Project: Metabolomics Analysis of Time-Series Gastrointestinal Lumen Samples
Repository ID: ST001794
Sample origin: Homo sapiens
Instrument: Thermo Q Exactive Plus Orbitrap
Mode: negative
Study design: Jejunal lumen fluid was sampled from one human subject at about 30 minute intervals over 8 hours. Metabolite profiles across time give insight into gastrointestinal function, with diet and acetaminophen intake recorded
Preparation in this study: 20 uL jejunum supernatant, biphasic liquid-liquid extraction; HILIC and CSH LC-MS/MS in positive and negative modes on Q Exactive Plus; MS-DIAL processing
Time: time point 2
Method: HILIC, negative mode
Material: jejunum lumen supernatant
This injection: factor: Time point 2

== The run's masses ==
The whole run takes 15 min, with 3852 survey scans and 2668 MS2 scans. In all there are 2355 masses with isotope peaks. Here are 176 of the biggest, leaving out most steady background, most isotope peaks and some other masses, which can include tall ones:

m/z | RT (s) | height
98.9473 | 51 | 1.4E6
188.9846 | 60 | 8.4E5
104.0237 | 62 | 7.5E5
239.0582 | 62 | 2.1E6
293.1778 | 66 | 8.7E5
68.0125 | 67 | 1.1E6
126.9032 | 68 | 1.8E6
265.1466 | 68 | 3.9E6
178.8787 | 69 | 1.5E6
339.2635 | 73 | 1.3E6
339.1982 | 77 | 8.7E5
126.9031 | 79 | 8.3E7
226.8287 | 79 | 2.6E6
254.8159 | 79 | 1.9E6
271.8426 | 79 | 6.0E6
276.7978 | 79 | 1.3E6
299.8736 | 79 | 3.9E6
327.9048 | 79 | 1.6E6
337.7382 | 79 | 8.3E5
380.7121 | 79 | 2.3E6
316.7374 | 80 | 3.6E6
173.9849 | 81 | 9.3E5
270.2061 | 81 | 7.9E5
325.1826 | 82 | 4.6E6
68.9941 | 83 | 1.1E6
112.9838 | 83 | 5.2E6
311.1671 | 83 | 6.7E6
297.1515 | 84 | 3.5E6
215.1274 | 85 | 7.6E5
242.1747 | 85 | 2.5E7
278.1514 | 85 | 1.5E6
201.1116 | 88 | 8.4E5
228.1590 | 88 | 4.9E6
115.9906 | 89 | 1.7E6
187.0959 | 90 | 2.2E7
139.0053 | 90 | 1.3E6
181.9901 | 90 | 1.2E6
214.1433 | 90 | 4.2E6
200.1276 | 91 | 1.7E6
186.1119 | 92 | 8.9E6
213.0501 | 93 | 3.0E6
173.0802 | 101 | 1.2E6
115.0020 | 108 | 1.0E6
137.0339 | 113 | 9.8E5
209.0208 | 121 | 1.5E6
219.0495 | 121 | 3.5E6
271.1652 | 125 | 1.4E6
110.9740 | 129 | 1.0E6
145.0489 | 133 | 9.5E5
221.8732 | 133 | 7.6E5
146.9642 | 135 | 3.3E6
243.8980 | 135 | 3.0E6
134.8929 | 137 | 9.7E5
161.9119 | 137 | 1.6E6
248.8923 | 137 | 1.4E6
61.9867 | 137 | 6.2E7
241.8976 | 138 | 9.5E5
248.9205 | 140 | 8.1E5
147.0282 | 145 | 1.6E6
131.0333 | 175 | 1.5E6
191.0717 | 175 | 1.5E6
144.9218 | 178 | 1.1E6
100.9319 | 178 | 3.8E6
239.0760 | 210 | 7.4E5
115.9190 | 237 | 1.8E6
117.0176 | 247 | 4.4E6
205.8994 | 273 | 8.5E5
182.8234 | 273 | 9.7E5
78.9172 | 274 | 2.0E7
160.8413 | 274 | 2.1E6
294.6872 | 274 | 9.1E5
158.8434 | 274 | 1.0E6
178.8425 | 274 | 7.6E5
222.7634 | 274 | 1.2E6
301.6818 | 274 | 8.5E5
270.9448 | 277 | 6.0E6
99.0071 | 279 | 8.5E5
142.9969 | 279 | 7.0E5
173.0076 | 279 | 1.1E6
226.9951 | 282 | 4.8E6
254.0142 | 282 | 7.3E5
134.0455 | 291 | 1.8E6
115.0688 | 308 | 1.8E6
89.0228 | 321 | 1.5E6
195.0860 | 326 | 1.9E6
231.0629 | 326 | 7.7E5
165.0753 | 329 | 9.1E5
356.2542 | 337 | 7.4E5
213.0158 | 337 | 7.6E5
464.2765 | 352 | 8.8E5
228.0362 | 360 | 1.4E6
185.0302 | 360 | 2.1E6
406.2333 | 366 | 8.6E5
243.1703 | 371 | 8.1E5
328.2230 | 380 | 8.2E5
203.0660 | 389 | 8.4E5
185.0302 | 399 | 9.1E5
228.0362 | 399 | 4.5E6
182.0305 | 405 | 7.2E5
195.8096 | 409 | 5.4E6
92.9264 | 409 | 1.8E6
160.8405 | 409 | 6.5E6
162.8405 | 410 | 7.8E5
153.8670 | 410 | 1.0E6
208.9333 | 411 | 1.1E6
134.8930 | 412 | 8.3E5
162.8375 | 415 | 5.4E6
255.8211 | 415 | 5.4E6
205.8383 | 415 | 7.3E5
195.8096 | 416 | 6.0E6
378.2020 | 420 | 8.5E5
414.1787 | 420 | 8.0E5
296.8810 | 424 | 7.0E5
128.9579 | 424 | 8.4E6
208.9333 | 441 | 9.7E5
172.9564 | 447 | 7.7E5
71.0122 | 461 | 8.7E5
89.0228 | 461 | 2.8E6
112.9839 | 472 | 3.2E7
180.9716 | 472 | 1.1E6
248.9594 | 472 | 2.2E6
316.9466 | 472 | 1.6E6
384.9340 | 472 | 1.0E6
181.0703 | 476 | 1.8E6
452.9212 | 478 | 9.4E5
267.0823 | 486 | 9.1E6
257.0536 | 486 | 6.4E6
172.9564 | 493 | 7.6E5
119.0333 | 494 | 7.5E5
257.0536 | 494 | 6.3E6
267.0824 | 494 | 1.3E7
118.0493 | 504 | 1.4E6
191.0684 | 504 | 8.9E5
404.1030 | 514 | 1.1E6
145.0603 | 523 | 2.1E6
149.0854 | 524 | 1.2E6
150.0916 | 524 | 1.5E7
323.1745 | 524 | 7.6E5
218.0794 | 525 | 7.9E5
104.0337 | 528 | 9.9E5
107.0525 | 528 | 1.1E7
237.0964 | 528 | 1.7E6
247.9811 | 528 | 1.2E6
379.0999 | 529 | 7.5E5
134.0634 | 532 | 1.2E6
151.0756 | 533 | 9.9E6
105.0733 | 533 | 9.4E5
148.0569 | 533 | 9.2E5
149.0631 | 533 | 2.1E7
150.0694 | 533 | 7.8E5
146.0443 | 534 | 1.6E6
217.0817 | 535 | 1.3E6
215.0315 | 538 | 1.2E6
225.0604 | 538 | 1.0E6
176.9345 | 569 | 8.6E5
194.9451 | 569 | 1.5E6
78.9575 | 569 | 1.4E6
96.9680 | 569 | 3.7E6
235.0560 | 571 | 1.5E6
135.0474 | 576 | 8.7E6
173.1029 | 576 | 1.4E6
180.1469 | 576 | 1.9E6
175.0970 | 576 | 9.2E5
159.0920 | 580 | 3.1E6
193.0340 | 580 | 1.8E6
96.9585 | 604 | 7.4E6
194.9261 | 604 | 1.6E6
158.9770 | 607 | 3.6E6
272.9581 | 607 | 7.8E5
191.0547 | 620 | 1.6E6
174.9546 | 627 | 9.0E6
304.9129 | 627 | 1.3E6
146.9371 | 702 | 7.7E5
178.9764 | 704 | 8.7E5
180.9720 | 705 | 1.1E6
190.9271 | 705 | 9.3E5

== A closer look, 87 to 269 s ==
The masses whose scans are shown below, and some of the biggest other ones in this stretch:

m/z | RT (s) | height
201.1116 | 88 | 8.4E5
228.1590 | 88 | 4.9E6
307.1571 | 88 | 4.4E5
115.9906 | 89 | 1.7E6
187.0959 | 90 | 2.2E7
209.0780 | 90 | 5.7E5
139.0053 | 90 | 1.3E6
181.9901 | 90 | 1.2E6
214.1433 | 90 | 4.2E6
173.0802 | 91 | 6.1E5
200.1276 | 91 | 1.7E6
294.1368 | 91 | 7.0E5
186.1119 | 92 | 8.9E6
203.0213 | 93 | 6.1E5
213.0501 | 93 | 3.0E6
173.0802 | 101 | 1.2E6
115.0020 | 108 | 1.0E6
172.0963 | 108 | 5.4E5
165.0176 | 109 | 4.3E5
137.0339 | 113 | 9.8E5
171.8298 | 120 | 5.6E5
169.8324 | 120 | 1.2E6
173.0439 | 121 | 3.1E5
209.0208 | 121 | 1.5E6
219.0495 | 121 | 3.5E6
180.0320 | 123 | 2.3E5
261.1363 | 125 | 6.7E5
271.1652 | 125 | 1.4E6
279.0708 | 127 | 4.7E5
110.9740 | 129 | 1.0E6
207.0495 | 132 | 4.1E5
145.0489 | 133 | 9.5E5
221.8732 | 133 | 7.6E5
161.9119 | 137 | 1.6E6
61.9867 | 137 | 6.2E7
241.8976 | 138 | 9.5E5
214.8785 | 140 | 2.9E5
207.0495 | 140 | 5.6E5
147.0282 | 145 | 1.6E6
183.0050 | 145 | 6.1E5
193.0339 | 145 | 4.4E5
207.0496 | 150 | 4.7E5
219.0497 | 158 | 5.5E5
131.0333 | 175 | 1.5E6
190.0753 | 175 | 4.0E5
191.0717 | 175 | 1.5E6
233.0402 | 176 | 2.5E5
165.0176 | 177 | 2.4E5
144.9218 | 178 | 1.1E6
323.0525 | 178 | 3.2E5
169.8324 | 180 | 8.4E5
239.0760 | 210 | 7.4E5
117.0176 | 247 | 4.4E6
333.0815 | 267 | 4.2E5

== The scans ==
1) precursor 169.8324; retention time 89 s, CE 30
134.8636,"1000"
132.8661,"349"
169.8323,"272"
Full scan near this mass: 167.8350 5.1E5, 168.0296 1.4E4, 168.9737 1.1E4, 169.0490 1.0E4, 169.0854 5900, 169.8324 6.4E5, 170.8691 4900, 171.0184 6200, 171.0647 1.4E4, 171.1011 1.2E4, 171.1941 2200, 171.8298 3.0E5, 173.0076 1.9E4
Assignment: Reads as inorganic or metal-containing ion. This scan alone may not settle the call.

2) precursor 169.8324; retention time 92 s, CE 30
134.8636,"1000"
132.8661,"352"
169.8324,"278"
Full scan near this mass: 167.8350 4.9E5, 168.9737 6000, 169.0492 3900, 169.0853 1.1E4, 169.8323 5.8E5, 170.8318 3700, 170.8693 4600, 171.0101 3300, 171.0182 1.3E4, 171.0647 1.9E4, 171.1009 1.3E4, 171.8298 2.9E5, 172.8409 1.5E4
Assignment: Reads as inorganic or metal-containing ion. This scan alone may not settle the call.

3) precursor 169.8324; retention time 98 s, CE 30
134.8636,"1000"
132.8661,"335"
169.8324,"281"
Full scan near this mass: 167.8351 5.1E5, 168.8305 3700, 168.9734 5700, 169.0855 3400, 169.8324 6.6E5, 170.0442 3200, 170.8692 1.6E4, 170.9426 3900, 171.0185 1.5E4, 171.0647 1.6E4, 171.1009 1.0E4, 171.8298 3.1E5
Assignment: Reads as inorganic or metal-containing ion. This scan alone may not settle the call.

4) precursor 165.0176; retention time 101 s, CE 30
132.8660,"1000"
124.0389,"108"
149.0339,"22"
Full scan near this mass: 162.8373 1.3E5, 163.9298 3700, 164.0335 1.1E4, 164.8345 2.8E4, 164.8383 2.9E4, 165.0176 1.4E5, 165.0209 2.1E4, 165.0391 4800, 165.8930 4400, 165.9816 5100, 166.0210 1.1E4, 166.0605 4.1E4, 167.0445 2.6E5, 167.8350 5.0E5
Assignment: Ion formula C8H5O4-; adduct and structure open. This scan alone may not settle the call. Some main peaks are unassigned, so the spectrum may be mixed.

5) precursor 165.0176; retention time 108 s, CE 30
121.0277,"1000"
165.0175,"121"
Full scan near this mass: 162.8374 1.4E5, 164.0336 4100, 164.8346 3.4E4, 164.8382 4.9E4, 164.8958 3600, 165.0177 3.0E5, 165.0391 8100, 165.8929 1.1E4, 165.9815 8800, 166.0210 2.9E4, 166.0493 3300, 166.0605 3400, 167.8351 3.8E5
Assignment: Ion C8H5O4-, likely [M-H]- of C8H6O4; structure open.
Peak assignments:
m/z 121.0277 C7H5O2- (loss of CO2)
m/z 165.0175 C8H5O4- (precursor)

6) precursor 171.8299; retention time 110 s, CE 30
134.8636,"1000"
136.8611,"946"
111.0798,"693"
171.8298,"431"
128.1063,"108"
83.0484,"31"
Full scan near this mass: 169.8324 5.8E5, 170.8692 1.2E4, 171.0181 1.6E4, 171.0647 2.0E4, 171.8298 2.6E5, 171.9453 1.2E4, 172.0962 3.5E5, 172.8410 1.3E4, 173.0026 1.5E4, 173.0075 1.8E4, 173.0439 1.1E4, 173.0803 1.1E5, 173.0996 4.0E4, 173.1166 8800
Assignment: Reads as inorganic or metal-containing ion. The spectrum may be mixed.

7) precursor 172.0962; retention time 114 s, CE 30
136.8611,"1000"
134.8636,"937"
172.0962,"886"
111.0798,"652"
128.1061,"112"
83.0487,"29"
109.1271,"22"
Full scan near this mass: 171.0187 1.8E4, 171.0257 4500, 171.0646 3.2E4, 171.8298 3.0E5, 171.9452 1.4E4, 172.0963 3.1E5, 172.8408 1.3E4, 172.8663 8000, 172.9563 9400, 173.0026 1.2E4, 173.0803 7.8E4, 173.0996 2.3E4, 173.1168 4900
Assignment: Tentative composition C8H14NO3-. The spectrum may be mixed.

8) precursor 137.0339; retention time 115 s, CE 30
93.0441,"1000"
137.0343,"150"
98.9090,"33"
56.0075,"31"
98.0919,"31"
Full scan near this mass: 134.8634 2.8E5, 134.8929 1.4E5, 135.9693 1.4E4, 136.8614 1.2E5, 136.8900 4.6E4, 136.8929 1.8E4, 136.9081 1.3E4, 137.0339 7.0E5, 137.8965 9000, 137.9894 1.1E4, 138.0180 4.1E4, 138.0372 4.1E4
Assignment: Tentative composition C6H5N2O2-.
Peak assignments:
m/z 93.0441 C5H5N2- (loss of CO2)
m/z 137.0343 C6H5N2O2- (precursor)
Structure candidates for C6H6N2O2 [M-H]-, most likely first:
Urocanic acid, O=C(O)C=Cc1cnc[nH]1 (0.27)
something else (0.73)

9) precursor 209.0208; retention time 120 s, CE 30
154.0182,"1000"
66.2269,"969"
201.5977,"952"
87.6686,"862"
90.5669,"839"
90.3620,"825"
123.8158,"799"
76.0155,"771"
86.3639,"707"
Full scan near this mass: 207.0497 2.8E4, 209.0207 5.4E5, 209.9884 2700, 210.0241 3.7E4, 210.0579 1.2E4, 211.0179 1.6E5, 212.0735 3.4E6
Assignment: Ion formula C7H10ClO5-; adduct and structure open. Another ion of the same compound would help confirm this. Some main peaks are unassigned, so the spectrum may be mixed.

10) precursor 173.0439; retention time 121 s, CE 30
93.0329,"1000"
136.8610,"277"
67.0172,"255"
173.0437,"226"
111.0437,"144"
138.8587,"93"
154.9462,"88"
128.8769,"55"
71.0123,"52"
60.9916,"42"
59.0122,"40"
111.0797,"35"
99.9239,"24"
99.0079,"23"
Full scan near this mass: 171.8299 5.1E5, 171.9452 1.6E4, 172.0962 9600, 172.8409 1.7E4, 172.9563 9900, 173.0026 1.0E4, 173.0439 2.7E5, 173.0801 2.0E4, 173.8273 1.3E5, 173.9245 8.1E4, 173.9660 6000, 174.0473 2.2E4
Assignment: Elutes with scan 9, and the two masses fit one molecule, C7H10O5, as [M+Cl]- there and [M-H]- here. Tentatively shikimic acid, O=C(O)C1=CC(O)C(O)C(O)C1 (C7H10O5, [M-H]-).
Peak assignments:
m/z 60.9916 CHO3- (loss of C6H8O2)
m/z 67.0172 C4H3O- (loss of C3H6O4)
m/z 71.0123 C3H3O2- (loss of C4H6O3)
m/z 93.0329 C6H5O- (loss of CH4O4)
m/z 111.0437 C6H7O2- (loss of CH2O3)
m/z 173.0437 C7H9O5- (precursor)
Structure candidates for C7H10O5 [M-H]-, most likely first:
shikimic acid, O=C(O)C1=CC(O)C(O)C(O)C1 (0.52)
4,5,6-trihydroxycyclohex-2-ene-1-carboxylic acid, O=C(O)C1C=CC(O)C(O)C1O (0.08)
something else (0.40)

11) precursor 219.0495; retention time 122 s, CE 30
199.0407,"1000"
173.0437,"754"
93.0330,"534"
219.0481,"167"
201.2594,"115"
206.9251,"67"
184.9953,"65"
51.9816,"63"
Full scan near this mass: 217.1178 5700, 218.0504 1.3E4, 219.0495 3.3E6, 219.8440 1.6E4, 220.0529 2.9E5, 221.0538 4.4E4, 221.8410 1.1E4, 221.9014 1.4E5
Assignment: Appears at about the same time as scan 10, and together they fit one molecule, C7H10O5, as [M-H]- there and [M+HCOO]- here. So this ion is probably C8H11O7-.
Peak assignments:
m/z 93.0330 C6H5O- (loss of C2H6O6)
m/z 173.0437 C7H9O5- (loss of CH2O2)
m/z 219.0481 C8H11O7- (precursor)

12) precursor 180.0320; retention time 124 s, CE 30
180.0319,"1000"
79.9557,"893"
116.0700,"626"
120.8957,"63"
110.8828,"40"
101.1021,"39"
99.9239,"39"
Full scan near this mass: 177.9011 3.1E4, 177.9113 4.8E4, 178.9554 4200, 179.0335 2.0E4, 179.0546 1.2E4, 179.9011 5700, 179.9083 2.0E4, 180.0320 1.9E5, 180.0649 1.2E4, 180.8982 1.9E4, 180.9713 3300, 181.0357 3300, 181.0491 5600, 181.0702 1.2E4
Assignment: Tentatively Acamprosate, CC(=O)NCCCS(=O)(=O)O (C5H11NO4S, [M-H]-). Class: Organic sulfonic acids and derivatives.
Peak assignments:
m/z 116.0700 C5H10NO2- (loss of O2S)
m/z 180.0319 C5H10NO4S- (precursor)
Structure candidates for C5H11NO4S [M-H]-, most likely first:
Acamprosate, CC(=O)NCCCS(=O)(=O)O (0.55)
2-(propanoylamino)ethanesulfonic acid, CCC(=O)NCCS(=O)(=O)O (0.10)
something else (0.35)

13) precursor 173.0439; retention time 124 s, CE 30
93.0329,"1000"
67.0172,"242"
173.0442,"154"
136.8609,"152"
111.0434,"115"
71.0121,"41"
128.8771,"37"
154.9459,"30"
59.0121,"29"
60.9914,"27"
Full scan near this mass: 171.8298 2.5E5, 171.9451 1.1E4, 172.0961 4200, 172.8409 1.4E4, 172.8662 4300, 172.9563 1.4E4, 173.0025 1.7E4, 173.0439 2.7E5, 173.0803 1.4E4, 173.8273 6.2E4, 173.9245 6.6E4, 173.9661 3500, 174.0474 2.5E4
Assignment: Elutes with scan 9, and together they fit one molecule, C7H10O5, as [M+Cl]- there and [M-H]- here. So this ion is probably C7H9O5-.
Peak assignments:
m/z 67.0172 C4H3O- (loss of C3H6O4)
m/z 71.0121 C3H3O2- (loss of C4H6O3)
m/z 93.0329 C6H5O- (loss of CH4O4)
m/z 111.0434 C6H7O2- (loss of CH2O3)
m/z 173.0442 C7H9O5- (precursor)

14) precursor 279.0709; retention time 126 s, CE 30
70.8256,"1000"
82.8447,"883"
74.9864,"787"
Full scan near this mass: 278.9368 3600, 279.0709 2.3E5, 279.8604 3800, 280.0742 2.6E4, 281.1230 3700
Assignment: Tentative composition C10H15O9-. This scan alone may not settle the call. Some main peaks are unassigned, so the spectrum may be mixed.

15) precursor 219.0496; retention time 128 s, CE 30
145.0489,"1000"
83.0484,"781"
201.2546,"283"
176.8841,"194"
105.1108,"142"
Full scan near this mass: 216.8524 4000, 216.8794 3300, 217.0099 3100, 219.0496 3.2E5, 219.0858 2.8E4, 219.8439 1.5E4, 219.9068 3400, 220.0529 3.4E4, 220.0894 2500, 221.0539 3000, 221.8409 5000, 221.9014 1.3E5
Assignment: Appears at about the same time as scan 10, and together they fit one molecule, C7H10O5, as [M-H]- there and [M+HCOO]- here. The ion is then C8H11O7-.
Peak assignments:
m/z 83.0484 C5H7O- (loss of C3H4O6)
m/z 145.0489 C6H9O4- (loss of C2H2O3)

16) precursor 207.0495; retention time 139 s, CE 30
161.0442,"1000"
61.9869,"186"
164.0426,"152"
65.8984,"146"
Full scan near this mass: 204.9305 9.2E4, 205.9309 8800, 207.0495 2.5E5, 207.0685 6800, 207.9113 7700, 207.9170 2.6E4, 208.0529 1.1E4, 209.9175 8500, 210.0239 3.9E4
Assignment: Ion formula C7H11O7-; adduct and structure open.
Peak assignments:
m/z 161.0442 C6H9O5- (loss of CH2O2)

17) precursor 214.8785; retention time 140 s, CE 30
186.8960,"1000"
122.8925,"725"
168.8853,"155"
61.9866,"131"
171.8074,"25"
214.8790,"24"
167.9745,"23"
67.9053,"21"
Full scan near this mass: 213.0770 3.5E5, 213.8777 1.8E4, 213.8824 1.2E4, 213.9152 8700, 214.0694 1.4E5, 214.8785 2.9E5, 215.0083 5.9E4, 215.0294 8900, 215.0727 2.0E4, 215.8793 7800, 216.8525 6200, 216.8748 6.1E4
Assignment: Reads as inorganic or metal-containing ion.

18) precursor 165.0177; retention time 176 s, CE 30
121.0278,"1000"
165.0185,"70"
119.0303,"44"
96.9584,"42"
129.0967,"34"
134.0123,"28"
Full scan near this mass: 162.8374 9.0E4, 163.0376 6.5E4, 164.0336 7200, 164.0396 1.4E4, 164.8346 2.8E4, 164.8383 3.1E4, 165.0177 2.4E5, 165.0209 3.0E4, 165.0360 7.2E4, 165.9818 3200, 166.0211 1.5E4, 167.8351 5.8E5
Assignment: Ion C8H5O4-, likely [M-H]- of C8H6O4; structure open.
Peak assignments:
m/z 121.0278 C7H5O2- (loss of CO2)
m/z 165.0185 C8H5O4- (precursor)
Structure candidates for C8H6O4 [M-H]-, most likely first:
Terephthalic acid, O=C(O)c1ccc(C(=O)O)cc1 (0.32)
something else (0.68)

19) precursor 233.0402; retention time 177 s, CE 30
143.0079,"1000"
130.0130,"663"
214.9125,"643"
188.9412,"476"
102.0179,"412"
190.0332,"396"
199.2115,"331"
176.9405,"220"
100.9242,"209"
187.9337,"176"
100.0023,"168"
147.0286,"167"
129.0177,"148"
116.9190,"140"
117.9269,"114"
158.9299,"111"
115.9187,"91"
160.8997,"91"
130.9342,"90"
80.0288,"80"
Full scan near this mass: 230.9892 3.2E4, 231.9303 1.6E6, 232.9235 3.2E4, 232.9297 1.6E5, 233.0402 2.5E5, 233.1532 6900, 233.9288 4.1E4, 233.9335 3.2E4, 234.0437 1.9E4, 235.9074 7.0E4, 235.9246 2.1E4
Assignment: Mass differences fit HNCO to 190.0332.

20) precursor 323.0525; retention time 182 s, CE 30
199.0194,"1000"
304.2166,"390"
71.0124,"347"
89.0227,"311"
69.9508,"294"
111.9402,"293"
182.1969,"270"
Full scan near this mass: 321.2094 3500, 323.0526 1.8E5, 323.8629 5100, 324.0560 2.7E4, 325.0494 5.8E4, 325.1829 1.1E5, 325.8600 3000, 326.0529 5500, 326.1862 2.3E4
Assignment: Tentative composition C12H16ClO8-. Another ion of the same compound would help confirm this. Some main peaks are unassigned, so the spectrum may be mixed.

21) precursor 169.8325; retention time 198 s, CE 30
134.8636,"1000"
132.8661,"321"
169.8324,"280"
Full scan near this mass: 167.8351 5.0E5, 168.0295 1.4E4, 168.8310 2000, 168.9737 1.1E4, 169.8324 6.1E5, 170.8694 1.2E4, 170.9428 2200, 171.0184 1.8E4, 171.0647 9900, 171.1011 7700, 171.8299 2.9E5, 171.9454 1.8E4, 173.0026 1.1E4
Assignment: Reads as inorganic or metal-containing ion. This scan alone may not settle the call.

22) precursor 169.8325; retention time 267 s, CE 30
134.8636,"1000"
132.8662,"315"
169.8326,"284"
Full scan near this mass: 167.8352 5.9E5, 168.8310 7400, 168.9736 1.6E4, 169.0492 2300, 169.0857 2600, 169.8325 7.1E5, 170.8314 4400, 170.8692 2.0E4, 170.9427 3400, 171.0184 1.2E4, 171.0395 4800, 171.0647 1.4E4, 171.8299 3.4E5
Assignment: Reads as inorganic or metal-containing ion. This scan alone may not settle the call.

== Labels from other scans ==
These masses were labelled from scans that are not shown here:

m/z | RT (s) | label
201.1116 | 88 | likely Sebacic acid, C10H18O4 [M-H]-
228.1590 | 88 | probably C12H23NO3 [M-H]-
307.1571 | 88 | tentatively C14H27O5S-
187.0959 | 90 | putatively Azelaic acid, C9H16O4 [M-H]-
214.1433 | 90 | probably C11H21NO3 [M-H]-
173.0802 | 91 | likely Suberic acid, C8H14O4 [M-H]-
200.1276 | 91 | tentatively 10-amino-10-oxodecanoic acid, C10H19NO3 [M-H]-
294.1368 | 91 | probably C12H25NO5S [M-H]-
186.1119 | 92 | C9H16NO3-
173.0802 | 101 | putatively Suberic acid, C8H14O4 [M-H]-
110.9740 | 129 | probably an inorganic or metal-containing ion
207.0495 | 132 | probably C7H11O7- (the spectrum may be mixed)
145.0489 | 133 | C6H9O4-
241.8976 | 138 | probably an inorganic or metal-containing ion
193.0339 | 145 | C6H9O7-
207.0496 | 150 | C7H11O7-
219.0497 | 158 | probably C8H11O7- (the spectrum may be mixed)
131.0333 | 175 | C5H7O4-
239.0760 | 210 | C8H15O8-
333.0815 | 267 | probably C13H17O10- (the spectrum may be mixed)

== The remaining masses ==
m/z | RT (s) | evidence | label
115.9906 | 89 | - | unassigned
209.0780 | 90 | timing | probably [M+Na-2H]- of the molecule that gives 187.0959 (putatively Azelaic acid)
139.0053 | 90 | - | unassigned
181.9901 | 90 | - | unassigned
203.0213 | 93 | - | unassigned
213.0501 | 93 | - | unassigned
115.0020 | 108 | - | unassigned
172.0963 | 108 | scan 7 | tentatively C8H14NO3- (the spectrum may be mixed)
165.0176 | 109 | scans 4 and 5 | probably C8H6O4 [M-H]-
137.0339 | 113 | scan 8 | tentatively C6H5N2O2-
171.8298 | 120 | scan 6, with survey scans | probably an isotope peak of 169.8324
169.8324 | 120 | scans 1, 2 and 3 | probably an inorganic or metal-containing ion
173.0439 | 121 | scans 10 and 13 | tentatively shikimic acid, C7H10O5 [M-H]-
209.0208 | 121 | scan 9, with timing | probably [M+Cl]- of the molecule that gives 173.0439 (tentatively shikimic acid)
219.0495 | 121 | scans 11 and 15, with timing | probably [M+HCOO]- of the molecule that gives 173.0439 (tentatively shikimic acid)
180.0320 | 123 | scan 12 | tentatively Acamprosate, C5H11NO4S [M-H]-
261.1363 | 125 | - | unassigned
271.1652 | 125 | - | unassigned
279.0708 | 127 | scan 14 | tentatively C10H15O9- (the spectrum may be mixed)
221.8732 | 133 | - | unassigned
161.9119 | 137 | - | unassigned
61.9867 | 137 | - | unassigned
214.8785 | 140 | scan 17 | probably an inorganic or metal-containing ion
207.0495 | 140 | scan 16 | C7H11O7-
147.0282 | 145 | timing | probably [M-H]- of the molecule that gives 193.0339 (C5H8O5)
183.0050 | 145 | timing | probably [M+Cl]- of the molecule that gives 193.0339 (C5H8O5)
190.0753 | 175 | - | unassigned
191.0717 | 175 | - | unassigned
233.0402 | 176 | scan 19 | unassigned
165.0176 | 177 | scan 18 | probably C8H6O4 [M-H]-
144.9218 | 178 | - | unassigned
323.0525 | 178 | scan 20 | tentatively C12H16ClO8- (the spectrum may be mixed)
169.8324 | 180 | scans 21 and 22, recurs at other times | probably an inorganic or metal-containing ion (perhaps background, or a peak's tail)
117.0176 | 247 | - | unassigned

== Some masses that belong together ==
- At 90 s, 2 masses probably come from one molecule, putatively Azelaic acid (C9H16O4): 187.0959 [M-H]- and 209.0780 [M+Na-2H]-.
- At 121 s, 3 masses probably come from one molecule, tentatively shikimic acid (C7H10O5): 173.0439 [M-H]-, 219.0495 [M+HCOO]- and 209.0208 [M+Cl]-.
- At 145 s, 3 masses probably come from one molecule, C5H8O5: 193.0339 [M+HCOO]-, 147.0282 [M-H]- and 183.0050 [M+Cl]-.